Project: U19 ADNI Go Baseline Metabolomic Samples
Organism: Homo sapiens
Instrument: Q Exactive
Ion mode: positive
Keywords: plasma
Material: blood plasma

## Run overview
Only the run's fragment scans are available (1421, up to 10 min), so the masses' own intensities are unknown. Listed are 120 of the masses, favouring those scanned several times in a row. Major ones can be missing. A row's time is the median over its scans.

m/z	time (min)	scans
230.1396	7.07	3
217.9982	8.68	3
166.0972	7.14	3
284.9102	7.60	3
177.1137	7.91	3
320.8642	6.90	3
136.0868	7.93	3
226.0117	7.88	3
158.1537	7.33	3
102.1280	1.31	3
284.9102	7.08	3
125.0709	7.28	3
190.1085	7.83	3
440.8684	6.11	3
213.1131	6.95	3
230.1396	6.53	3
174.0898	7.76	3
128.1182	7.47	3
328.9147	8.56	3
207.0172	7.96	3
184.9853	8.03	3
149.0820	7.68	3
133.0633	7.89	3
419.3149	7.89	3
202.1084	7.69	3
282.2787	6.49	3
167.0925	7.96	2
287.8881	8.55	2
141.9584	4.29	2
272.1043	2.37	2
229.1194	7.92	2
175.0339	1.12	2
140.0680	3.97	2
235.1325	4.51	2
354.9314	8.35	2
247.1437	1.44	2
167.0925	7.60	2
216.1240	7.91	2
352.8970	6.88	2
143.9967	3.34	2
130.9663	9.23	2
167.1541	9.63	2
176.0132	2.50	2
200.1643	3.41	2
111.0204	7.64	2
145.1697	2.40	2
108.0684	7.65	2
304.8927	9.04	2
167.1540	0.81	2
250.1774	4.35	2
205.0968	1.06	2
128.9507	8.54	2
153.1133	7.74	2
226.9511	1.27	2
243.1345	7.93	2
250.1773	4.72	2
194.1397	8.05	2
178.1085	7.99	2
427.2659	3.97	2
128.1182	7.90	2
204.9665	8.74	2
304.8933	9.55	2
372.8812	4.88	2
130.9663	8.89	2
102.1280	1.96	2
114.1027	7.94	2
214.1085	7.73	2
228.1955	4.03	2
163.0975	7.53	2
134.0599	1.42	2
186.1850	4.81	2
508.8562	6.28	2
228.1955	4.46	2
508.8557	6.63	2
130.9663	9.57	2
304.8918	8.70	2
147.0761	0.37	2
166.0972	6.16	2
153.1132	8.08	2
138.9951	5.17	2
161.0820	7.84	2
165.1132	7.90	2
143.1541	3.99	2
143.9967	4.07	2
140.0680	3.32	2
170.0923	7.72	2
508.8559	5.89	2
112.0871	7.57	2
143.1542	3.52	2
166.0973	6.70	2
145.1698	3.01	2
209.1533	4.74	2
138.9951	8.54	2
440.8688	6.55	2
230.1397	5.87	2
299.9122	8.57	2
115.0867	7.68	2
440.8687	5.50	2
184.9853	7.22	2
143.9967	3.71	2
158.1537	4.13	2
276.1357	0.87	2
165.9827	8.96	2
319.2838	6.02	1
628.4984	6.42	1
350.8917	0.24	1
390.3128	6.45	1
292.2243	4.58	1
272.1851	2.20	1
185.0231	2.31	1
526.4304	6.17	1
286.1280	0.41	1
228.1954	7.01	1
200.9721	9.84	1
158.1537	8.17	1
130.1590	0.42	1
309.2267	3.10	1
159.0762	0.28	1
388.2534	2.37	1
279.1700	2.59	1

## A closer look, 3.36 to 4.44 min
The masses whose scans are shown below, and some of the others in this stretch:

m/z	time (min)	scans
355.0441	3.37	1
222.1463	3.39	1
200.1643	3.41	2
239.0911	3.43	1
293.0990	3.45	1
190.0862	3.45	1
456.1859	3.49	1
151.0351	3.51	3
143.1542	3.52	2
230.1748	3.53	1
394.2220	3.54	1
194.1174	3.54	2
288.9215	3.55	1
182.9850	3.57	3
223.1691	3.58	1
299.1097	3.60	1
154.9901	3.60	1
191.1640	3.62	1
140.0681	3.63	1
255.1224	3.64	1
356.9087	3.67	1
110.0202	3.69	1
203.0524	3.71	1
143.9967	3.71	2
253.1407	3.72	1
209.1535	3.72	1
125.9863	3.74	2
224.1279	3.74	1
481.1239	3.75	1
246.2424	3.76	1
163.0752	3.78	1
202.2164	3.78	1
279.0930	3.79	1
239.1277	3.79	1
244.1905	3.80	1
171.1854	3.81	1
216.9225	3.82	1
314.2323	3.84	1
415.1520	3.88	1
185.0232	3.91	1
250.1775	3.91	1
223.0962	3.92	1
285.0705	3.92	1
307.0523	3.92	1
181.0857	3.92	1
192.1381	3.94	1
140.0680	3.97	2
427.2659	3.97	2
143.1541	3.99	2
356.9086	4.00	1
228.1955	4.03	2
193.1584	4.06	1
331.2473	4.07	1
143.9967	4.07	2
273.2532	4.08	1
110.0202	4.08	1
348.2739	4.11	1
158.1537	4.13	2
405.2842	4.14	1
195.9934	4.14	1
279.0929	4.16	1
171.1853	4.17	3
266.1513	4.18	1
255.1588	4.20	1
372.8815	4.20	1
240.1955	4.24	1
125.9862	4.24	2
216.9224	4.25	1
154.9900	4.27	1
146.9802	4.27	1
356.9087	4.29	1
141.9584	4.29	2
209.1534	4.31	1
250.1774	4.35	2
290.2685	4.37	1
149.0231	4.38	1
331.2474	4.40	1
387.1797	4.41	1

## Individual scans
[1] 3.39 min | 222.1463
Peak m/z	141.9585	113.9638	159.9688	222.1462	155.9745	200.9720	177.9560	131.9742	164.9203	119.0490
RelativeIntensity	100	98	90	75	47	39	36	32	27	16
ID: Reads as inorganic or metal-containing ion.

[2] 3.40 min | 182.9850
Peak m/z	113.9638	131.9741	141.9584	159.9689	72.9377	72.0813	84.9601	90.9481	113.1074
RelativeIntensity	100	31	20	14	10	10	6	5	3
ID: Reads as inorganic or metal-containing ion.

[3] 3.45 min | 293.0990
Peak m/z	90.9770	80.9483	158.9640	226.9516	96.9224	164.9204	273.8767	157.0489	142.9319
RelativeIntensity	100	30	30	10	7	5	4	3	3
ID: Reads as inorganic or metal-containing ion.

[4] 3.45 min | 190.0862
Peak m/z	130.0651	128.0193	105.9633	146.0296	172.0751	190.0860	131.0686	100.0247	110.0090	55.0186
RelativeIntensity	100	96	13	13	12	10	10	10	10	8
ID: [M+H]+ of C11H11NO2, probably Indole-3-propionic acid, O=C(O)CCc1c[nH]c2ccccc12.

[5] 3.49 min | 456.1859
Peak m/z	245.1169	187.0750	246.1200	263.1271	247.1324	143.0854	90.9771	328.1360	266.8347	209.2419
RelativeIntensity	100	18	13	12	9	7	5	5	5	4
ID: Likely formula C21H26O10 ([M+NH4]+, ion C21H30NO10+).
Peak assignments: 263.1271 C15H19O4+ (loss of C6H11NO6) | 247.1324 C15H19O3+ | 245.1169 C15H17O3+ | 187.0750 C12H11O2+ | 143.0854 C11H11+

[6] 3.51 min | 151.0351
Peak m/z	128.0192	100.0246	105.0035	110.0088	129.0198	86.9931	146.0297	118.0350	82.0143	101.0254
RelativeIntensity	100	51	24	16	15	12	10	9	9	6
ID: Reads as magnesium adduct ion (MgC5H7N2O2+).

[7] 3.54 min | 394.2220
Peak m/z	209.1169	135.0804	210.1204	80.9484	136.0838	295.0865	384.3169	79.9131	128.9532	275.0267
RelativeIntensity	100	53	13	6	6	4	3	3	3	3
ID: [M+NH4]+ of C21H28O6, probably Bisphenol A bis(2,3-dihydroxypropyl) ether, CC(C)(c1ccc(OCC(O)CO)cc1)c1ccc(OCC(O)CO)cc1. Class: Benzene and substituted derivatives. A better scan would help confirm this.
Peak assignments: 209.1169 C12H17O3+ from *C(C)(C)c1ccc(OCC(O)CO)cc1 | 135.0804 C9H11O+
Possible structures for C21H28O6 [M+NH4]+ (probability): Bisphenol A bis(2,3-dihydroxypropyl) ether, CC(C)(c1ccc(OCC(O)CO)cc1)c1ccc(OCC(O)CO)cc1: 0.87 | something else: 0.13

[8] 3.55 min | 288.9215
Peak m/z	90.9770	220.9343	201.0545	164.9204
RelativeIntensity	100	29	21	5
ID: Reads as inorganic or metal-containing ion. A better scan would help confirm this.

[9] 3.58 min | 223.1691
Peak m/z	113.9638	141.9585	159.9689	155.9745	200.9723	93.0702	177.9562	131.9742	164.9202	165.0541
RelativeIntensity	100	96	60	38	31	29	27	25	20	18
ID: Likely formula C14H22O2 ([M+H]+, ion C14H23O2+). Some main peaks are unassigned, so the spectrum may be mixed.

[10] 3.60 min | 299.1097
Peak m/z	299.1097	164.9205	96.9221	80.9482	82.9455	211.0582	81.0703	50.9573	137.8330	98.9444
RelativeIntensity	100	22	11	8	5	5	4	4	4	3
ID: The ion is C12H20NaO7+. Another ion of the same compound would help confirm this.

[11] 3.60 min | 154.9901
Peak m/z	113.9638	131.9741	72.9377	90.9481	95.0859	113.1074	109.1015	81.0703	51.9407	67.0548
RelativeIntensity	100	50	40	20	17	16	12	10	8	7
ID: Reads as inorganic or metal-containing ion.

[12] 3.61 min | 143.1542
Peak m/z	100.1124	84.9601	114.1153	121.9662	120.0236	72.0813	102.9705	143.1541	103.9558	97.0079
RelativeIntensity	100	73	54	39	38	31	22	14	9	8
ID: Likely formula C8H18N2 ([M+H]+, ion C8H19N2+).
Peak assignments: 143.1541 C8H19N2+ (precursor) | 100.1124 C6H14N+ (loss of C2H5N) | 72.0813 C4H10N+ (loss of C4H9N)

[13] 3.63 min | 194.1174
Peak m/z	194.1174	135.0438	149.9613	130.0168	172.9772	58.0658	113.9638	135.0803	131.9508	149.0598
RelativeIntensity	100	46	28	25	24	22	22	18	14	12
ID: The ion is C11H16NO2+. A better scan would help confirm this.

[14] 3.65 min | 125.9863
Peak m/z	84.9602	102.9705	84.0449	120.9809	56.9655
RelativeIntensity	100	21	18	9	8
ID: Reads as calcium adduct ion (CaC3H4NO2+).

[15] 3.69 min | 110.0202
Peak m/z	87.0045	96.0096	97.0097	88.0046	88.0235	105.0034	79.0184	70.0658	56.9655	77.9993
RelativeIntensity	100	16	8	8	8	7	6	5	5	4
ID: Reads as inorganic or metal-containing ion. A better scan would help confirm this.

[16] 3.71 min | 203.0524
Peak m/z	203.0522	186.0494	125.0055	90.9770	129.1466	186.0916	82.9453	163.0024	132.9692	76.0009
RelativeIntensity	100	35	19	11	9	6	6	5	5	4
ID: [M+H]+ of C12H10OS, probably Diphenylsulfoxide, [O-][S+](c1ccccc1)c1ccccc1. Class: Benzene and substituted derivatives.
Peak assignments: 203.0522 C12H11OS+ (precursor) | 186.0494 C12H10S+• | 125.0055 C6H5OS+ from *[S+]([O-])c1ccccc1
Possible structures for C12H10OS [M+H]+ (probability): Diphenylsulfoxide, [O-][S+](c1ccccc1)c1ccccc1: 0.77 | something else: 0.23

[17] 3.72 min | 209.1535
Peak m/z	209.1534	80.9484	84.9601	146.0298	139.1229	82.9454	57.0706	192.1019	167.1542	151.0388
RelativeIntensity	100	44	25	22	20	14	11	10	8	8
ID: The ion is C13H21O2+. A better scan would help confirm this. Some main peaks are unassigned, so the spectrum may be mixed.

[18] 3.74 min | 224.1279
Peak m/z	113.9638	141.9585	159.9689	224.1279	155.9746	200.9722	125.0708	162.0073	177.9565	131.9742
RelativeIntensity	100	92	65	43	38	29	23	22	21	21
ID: Ion formula probably C12H18NO3+. This spectrum alone may not be enough to confirm it. Some main peaks are unassigned, so the spectrum may be mixed.

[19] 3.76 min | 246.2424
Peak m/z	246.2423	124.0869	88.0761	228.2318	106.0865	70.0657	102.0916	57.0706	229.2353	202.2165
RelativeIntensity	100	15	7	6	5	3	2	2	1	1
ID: The ion is C14H32NO2+. Class: Fatty Acyls.
Peak assignments: 246.2423 C14H32NO2+ (precursor) | 228.2318 C14H30NO+ (loss of H2O) | 202.2165 C12H28NO+ (loss of C2H4O) | 57.0706 C4H9+ (loss of C10H23NO2)

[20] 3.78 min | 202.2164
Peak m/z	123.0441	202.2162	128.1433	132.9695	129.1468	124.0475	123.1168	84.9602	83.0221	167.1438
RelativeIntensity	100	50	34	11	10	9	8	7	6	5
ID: Ion formula probably C12H28NO+. A better scan would help confirm this. Some main peaks are unassigned, so the spectrum may be mixed.

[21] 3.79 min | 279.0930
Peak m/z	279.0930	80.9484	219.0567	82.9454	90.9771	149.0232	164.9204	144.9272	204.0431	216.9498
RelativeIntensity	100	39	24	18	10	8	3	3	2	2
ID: The ion is C18H16OP+. A better scan would help confirm this.

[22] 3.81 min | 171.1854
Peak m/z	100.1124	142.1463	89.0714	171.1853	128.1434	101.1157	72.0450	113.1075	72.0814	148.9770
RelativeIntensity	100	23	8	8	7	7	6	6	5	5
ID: Likely formula C10H22N2 ([M+H]+, ion C10H23N2+).
Peak assignments: 171.1853 C10H23N2+ (precursor) | 128.1434 C8H18N+ (loss of C2H5N) | 113.1075 C6H13N2+ (loss of C4H10) | 100.1124 C6H14N+ (loss of C4H9N) | 72.0814 C4H10N+ (loss of C6H13N)
Possible structures for C10H22N2 [M+H]+ (probability): N,N,N',N'-tetraethylethene-1,2-diamine, CCN(C=CN(CC)CC)CC: 0.17 | something else: 0.83

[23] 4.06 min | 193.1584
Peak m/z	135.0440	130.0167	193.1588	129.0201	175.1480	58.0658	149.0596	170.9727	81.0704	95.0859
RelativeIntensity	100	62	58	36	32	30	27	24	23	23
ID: The ion is C13H21O+. A better scan would help confirm this. Some main peaks are unassigned, so the spectrum may be mixed.

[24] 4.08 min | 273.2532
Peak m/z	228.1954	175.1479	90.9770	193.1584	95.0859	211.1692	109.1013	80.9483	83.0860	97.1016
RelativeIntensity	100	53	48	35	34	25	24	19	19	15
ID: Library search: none. No confident formula. Neutral losses: C2H7N to 228.1954. Small ions: 97.1016 C7H13+, 83.0860 C6H11+.

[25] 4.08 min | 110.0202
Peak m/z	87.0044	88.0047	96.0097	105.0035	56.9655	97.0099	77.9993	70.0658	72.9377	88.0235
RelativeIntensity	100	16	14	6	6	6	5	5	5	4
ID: Reads as inorganic or metal-containing ion.

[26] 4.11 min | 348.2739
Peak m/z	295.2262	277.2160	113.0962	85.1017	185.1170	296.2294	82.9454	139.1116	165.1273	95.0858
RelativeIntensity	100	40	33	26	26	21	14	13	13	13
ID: A weak lead: FA 18:1;O3, C18H34O5, [M+NH4]+.
Peak assignments: 295.2262 C18H31O3+ (loss of 2 H2O + NH3) | 277.2160 C18H29O2+ | 185.1170 C10H17O3+ | 165.1273 C11H17O+ | 139.1116 C9H15O+ | 113.0962 C7H13O+ | 95.0858 C7H11+ | 85.1017 C6H13+

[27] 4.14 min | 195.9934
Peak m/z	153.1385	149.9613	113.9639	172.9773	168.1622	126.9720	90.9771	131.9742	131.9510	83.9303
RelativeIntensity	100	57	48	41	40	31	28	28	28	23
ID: Reads as inorganic or metal-containing ion.

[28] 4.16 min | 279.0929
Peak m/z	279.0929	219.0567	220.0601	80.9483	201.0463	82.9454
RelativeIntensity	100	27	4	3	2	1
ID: Ion formula probably C18H16OP+.

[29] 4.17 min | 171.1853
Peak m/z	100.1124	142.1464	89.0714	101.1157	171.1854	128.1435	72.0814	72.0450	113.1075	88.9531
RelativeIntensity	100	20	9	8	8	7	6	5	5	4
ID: Likely formula C10H22N2 ([M+H]+, ion C10H23N2+).
Peak assignments: 171.1854 C10H23N2+ (precursor) | 128.1435 C8H18N+ (loss of C2H5N) | 113.1075 C6H13N2+ (loss of C4H10) | 100.1124 C6H14N+ (loss of C4H9N) | 72.0814 C4H10N+ (loss of C6H13N)
Possible structures for C10H22N2 [M+H]+ (probability): N,N,N',N'-tetraethylethene-1,2-diamine, CCN(C=CN(CC)CC)CC: 0.17 | something else: 0.83

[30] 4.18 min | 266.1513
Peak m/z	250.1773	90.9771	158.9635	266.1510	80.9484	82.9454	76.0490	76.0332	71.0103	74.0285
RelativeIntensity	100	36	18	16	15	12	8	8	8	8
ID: Ion formula probably C13H25KNO2+. Another ion of the same compound would help confirm this. Some main peaks are unassigned, so the spectrum may be mixed.

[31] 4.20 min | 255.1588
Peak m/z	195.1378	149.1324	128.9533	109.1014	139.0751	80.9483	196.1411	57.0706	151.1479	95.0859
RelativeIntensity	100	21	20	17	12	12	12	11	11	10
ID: Likely formula C14H22O4 ([M+H]+, ion C14H23O4+).
Peak assignments: 195.1378 C12H19O2+ (loss of C2H4O2) | 151.1479 C11H19+ (loss of C3H4O4) | 149.1324 C11H17+ (loss of C3H6O4) | 139.0751 C8H11O2+ (loss of C6H12O2) | 109.1014 C8H13+ (loss of C6H10O4) | 95.0859 C7H11+ (loss of C7H12O4) | 57.0706 C4H9+ (loss of C10H14O4)

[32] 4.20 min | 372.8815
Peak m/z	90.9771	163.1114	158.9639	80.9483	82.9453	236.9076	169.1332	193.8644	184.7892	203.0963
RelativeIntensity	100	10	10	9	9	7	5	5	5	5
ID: Reads as inorganic or metal-containing ion.

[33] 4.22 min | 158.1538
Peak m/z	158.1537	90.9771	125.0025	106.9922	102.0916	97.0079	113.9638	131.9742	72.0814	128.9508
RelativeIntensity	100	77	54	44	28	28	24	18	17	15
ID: The ion is C9H20NO+. Some main peaks are unassigned, so the spectrum may be mixed.

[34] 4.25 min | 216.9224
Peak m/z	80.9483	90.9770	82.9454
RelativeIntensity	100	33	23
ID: Reads as salt cluster ion (C2O2ClF3Na3+).

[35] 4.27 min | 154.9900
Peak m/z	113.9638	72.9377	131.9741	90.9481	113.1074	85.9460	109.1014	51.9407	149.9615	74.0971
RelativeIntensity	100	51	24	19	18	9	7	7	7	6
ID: Reads as inorganic or metal-containing ion.

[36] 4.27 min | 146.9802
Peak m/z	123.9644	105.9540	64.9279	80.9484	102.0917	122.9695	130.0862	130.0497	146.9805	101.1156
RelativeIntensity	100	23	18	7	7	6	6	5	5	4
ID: Reads as inorganic or metal-containing ion.

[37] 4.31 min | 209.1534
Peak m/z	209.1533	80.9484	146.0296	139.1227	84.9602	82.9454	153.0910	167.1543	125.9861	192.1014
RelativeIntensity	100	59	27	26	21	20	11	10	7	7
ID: The ion is C13H21O2+. A better scan would help confirm this. Some main peaks are unassigned, so the spectrum may be mixed.

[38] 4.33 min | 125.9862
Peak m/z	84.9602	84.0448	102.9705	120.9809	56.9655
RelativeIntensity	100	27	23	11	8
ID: Reads as calcium adduct ion (CaC3H4NO2+).

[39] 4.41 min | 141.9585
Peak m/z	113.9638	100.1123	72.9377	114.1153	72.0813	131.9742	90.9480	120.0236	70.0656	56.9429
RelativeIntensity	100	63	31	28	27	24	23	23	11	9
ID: Reads as inorganic or metal-containing ion.

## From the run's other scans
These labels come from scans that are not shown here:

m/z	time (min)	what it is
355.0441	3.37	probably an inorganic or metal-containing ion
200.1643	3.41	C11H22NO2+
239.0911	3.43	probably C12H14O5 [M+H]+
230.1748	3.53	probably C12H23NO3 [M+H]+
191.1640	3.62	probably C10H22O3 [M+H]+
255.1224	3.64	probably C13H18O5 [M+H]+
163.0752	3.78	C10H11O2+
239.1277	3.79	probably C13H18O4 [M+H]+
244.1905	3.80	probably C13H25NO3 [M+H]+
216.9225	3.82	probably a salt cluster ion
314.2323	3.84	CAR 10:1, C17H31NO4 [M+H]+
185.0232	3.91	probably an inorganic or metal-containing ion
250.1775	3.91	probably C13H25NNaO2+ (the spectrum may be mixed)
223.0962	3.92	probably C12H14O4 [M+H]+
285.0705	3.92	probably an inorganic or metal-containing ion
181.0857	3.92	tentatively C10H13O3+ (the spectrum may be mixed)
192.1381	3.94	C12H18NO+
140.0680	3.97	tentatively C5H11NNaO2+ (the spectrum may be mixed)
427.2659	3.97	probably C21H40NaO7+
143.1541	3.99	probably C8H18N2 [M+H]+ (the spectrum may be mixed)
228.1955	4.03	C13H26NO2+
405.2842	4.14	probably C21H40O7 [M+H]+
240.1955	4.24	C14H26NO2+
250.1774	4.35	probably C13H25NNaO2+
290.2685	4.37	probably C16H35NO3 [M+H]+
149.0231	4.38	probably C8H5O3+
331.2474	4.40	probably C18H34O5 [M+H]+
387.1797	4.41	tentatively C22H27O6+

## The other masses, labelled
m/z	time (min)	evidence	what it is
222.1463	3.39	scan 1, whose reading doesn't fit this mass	unlabelled
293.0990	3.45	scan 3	probably an inorganic or metal-containing ion
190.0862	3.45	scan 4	likely Indole-3-propionic acid, C11H11NO2 [M+H]+
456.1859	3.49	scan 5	probably C21H26O10 [M+NH4]+
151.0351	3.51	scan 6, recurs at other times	probably a magnesium adduct ion (perhaps background, or a peak's tail)
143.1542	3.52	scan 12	probably C8H18N2 [M+H]+
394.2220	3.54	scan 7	likely Bisphenol A bis(2,3-dihydroxypropyl) ether, C21H28O6 [M+NH4]+, usually a lab contaminant
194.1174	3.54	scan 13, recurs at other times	probably C11H16NO2+ (perhaps background, or a peak's tail)
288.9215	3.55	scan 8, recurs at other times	probably an inorganic or metal-containing ion (perhaps background, or a peak's tail)
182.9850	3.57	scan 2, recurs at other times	probably an inorganic or metal-containing ion (perhaps background, or a peak's tail)
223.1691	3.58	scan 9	probably C14H22O2 [M+H]+ (the spectrum may be mixed)
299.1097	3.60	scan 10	probably C12H20NaO7+
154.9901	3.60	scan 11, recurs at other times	probably an inorganic or metal-containing ion (perhaps background, or a peak's tail)
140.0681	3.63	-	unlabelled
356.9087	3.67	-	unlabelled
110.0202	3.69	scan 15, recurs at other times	probably an inorganic or metal-containing ion (perhaps background, or a peak's tail)
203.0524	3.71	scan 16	likely Diphenylsulfoxide, C12H10OS [M+H]+, usually a lab contaminant
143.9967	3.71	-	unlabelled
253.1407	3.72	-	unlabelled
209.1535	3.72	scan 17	probably C13H21O2+ (the spectrum may be mixed)
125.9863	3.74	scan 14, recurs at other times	probably a calcium adduct ion (perhaps background, or a peak's tail)
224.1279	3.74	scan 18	tentatively C12H18NO3+ (the spectrum may be mixed)
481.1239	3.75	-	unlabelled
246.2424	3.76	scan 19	C14H32NO2+
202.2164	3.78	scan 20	tentatively C12H28NO+ (the spectrum may be mixed)
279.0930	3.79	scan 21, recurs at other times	probably C18H16OP+ (perhaps background, or a peak's tail)
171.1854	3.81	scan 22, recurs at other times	probably C10H22N2 [M+H]+ (perhaps background, or a peak's tail)
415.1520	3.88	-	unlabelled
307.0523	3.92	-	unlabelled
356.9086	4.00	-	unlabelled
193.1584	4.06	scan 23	probably C13H21O+ (the spectrum may be mixed)
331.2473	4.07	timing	probably [M+H]+ of the molecule that gives 348.2739 (tentatively FA 18:1;O3)
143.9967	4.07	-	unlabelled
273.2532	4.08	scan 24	unlabelled
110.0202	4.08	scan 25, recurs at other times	probably an inorganic or metal-containing ion (perhaps background, or a peak's tail)
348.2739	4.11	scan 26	tentatively FA 18:1;O3, C18H34O5 [M+NH4]+
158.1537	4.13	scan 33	probably C9H20NO+ (the spectrum may be mixed)
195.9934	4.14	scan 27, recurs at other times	probably an inorganic or metal-containing ion (perhaps background, or a peak's tail)
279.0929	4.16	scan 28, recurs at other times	tentatively C18H16OP+ (perhaps background, or a peak's tail)
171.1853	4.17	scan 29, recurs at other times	probably C10H22N2 [M+H]+ (perhaps background, or a peak's tail)
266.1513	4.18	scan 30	tentatively C13H25KNO2+ (the spectrum may be mixed)
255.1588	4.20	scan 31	probably C14H22O4 [M+H]+
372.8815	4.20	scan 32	probably an inorganic or metal-containing ion
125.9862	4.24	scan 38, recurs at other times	probably a calcium adduct ion (perhaps background, or a peak's tail)
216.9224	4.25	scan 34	probably a salt cluster ion
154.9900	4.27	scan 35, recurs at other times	probably an inorganic or metal-containing ion (perhaps background, or a peak's tail)
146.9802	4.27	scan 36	probably an inorganic or metal-containing ion
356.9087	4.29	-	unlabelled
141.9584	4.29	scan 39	probably an inorganic or metal-containing ion
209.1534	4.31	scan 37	probably C13H21O2+ (the spectrum may be mixed)

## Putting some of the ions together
- At 4.11 min, 2 masses probably come from one molecule, tentatively FA 18:1;O3 (C18H34O5): 348.2739 [M+NH4]+ and 331.2473 [M+H]+.